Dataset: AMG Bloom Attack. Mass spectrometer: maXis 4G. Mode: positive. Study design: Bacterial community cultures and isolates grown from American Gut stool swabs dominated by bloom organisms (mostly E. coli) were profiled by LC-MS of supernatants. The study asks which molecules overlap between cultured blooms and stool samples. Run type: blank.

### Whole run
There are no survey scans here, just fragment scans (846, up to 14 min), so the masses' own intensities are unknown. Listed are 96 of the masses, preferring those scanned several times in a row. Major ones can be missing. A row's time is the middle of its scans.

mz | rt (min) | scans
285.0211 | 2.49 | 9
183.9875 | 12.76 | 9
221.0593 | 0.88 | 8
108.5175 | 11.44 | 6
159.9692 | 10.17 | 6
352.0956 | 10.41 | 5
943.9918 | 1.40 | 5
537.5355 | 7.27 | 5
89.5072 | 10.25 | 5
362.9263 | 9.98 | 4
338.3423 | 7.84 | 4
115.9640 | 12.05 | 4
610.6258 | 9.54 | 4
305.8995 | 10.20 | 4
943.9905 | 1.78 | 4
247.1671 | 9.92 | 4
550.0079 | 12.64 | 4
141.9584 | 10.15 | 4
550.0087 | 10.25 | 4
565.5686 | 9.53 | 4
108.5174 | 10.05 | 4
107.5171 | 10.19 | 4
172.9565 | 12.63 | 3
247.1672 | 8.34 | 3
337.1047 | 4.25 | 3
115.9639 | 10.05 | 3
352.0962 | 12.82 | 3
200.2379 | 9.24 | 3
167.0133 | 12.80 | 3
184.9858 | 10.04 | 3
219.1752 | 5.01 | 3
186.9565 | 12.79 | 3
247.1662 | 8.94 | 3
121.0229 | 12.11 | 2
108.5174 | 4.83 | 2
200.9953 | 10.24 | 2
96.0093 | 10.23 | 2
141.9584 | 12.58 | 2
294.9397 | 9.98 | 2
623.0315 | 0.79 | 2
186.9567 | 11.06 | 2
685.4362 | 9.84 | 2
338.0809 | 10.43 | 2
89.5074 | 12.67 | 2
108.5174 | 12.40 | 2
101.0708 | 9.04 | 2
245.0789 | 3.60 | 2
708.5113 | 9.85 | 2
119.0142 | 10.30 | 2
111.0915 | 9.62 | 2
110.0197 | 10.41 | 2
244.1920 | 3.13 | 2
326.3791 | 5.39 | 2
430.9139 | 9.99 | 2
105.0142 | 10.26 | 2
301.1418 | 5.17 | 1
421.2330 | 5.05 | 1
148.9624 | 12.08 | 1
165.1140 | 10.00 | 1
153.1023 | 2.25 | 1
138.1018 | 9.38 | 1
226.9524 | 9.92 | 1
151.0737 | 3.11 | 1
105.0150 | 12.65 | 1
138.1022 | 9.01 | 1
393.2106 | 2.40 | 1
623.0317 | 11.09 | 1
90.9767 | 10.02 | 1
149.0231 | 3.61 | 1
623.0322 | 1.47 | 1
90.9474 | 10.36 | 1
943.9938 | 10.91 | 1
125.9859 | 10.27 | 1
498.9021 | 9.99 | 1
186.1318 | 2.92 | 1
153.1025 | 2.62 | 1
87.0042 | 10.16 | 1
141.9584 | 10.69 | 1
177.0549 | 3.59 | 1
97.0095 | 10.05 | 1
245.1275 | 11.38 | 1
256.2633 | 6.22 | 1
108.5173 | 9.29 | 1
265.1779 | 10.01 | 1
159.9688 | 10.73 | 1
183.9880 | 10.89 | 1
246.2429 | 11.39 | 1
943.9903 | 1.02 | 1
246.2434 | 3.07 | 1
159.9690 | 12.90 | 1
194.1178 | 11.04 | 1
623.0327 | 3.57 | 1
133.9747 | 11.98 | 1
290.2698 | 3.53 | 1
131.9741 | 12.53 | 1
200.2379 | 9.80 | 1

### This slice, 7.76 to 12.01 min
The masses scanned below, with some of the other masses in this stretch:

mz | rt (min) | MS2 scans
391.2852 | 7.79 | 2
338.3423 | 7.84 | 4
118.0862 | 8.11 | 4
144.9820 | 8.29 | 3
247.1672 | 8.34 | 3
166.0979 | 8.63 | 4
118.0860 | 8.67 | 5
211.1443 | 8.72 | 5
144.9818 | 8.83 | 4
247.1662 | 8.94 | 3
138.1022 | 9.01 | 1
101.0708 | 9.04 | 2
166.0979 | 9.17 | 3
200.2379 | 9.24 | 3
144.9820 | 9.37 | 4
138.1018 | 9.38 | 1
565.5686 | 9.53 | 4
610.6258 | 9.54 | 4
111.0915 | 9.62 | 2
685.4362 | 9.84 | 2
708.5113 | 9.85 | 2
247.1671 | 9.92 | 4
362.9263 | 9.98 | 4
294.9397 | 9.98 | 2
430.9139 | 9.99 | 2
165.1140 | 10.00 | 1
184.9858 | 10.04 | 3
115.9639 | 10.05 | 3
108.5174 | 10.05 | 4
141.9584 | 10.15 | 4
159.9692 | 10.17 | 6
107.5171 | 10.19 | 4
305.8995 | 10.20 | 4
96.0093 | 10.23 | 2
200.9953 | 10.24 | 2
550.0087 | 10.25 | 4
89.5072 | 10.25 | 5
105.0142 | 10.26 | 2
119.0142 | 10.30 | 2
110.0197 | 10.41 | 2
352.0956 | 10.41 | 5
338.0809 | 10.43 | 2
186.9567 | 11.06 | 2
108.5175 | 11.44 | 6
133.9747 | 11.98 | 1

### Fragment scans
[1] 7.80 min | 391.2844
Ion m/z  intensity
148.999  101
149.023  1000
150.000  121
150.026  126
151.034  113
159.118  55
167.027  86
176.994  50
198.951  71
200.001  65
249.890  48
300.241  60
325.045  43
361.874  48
Ion formula probably C24H39O4+.
Peak assignments: 149.023: C8H5O3+; 159.118: C12H15+

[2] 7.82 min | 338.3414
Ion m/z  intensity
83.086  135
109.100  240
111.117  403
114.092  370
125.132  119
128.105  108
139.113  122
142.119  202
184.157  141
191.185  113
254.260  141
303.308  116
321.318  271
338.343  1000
Likely the lipid FA 22:1 amide (C22H43NO, [M+H]+).
Peak assignments: 83.086: C6H11+; 109.100: C8H13+; 111.117: C8H15+; 114.092: C6H12NO+; 125.132: C9H17+; 128.105: C7H14NO+; 338.343: C22H44NO+ (precursor)

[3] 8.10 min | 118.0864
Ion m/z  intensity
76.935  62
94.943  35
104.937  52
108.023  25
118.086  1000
Ion formula probably C5H12NO2+.

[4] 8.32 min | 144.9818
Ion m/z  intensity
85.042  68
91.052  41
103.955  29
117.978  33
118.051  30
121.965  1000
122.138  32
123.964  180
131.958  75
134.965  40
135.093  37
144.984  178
Reads as inorganic or metal-containing ion.

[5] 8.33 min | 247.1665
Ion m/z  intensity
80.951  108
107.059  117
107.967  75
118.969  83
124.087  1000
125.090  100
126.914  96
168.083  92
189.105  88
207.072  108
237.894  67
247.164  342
Composition C12H19N6+; not identified further. This scan alone may not settle the call.
Peak assignments: 107.059: C6H7N2+; 124.087: C6H10N3+; 247.164: C12H19N6+ (precursor)

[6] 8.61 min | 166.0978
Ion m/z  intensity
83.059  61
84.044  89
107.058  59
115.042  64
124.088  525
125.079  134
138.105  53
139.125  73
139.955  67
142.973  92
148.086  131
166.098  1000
Likely formula C8H11N3O ([M+H]+, ion C8H12N3O+).

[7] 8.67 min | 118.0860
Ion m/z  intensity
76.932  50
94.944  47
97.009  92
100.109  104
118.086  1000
Composition C5H12NO2+; not identified further. This scan alone may not settle the call.

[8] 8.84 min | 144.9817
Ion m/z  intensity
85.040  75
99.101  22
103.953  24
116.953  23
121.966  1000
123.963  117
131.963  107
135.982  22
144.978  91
Reads as inorganic or metal-containing ion.

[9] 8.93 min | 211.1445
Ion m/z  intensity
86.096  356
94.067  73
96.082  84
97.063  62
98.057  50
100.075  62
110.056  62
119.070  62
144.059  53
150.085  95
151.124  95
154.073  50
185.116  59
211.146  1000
Precursor loses C2H4O2 to 151.124. Formula candidates: C11H19N2O2+, score 0.18. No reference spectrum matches.

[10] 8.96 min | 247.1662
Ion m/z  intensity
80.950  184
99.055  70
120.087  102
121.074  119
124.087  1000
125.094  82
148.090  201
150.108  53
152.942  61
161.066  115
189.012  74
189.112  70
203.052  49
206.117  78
Ion formula probably C12H19N6+. This scan alone may not settle the call.
Peak assignments: 124.087: C6H10N3+; 189.112: C10H13N4+

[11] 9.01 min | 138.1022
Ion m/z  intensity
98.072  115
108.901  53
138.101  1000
Likely formula C7H11N3 ([M+H]+, ion C7H12N3+). This scan alone may not settle the call.
Peak assignments: 98.072: C4H8N3+; 138.101: C7H12N3+ (precursor)
Chance of each structure for C7H11N3 [M+H]+: 1-cyclopropyl-3-methylpyrazol-4-amine, Cc1nn(C2CC2)cc1N: 0.09; 1,5,6,7-tetrahydropyrrolo[3,2-b]pyridin-4-amine, NN1CCCc2[nH]ccc21: 0.03; 2-cyclopropyl-5-methylimidazol-1-amine, Cc1cnc(C2CC2)n1N: 0.03; something else: 0.85

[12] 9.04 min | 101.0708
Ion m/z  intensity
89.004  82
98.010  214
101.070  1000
Ion formula probably C4H9N2O+. This scan alone may not settle the call.

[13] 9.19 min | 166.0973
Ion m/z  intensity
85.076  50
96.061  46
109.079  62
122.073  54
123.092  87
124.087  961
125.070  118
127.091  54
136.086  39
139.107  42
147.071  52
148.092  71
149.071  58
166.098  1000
Likely formula C8H11N3O ([M+H]+, ion C8H12N3O+). This scan alone may not settle the call.
Peak assignments: 85.076: C4H9N2+; 123.092: C7H11N2+; 124.087: C6H10N3+; 125.070: C6H9N2O+; 136.086: C7H10N3+; 149.071: C8H9N2O+; 166.098: C8H12N3O+ (precursor)
Chance of each structure for C8H11N3O [M+H]+: N-(2,5-dimethylpyrimidin-4-yl)acetamide, CC(=O)Nc1nc(C)ncc1C (in silico): 0.08; CC(=O)Nc1cnc(C)nc1C (in silico): 0.04; CC(=O)Nc1nc(C)cnc1C (in silico): 0.03; something else: 0.85

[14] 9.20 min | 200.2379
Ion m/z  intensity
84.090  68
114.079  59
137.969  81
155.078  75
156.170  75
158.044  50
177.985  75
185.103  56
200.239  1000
Ion formula probably C13H30N+. This scan alone may not settle the call.

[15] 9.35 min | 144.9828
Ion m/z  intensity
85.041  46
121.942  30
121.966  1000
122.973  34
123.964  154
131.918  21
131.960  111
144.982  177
Reads as inorganic or metal-containing ion.

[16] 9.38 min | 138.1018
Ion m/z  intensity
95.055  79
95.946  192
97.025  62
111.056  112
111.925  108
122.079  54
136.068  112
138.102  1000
Composition C7H12N3+; not identified further. This scan alone may not settle the call.

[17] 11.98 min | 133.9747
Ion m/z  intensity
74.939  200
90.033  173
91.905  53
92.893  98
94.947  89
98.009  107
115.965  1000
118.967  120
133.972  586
Reads as inorganic or metal-containing ion.

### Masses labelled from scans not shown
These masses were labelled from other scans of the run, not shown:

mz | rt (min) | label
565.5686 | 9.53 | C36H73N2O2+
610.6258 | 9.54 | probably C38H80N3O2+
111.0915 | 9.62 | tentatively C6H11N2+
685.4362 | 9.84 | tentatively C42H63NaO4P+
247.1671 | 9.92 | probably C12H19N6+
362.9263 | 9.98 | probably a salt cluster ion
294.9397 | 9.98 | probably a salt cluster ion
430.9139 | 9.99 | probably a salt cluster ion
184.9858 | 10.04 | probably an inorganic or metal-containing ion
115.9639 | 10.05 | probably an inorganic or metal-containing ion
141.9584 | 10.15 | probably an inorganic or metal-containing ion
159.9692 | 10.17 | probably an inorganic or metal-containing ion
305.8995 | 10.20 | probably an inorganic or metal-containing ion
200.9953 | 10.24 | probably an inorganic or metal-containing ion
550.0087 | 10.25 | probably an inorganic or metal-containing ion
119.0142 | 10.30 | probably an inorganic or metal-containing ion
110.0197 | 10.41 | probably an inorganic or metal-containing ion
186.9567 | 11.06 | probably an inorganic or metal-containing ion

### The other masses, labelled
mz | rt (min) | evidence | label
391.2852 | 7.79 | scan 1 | tentatively C24H39O4+
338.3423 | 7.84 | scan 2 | likely FA 22:1 amide, C22H43NO [M+H]+, usually a lab contaminant
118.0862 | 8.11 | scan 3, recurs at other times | tentatively C5H12NO2+ (perhaps background, or a peak's tail)
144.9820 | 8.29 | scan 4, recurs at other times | probably an inorganic or metal-containing ion (perhaps background, or a peak's tail)
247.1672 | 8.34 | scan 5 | probably C12H19N6+
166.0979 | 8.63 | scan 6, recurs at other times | probably C8H11N3O [M+H]+ (perhaps background, or a peak's tail)
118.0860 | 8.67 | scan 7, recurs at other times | probably C5H12NO2+ (perhaps background, or a peak's tail)
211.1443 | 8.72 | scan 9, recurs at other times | unknown (perhaps background, or a peak's tail)
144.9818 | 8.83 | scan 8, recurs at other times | probably an inorganic or metal-containing ion (perhaps background, or a peak's tail)
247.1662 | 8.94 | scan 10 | tentatively C12H19N6+
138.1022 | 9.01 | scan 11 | probably C7H11N3 [M+H]+
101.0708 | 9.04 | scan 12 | tentatively C4H9N2O+
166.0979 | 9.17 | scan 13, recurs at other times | probably C8H11N3O [M+H]+ (perhaps background, or a peak's tail)
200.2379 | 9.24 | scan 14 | tentatively C13H30N+
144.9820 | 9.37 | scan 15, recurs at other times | probably an inorganic or metal-containing ion (perhaps background, or a peak's tail)
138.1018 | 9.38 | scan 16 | probably C7H12N3+
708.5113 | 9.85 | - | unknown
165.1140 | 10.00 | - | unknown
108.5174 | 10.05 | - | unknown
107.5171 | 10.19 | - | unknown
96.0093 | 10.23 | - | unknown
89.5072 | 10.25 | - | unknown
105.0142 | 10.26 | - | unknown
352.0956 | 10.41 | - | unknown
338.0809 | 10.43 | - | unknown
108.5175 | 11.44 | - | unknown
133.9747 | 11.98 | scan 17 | probably an inorganic or metal-containing ion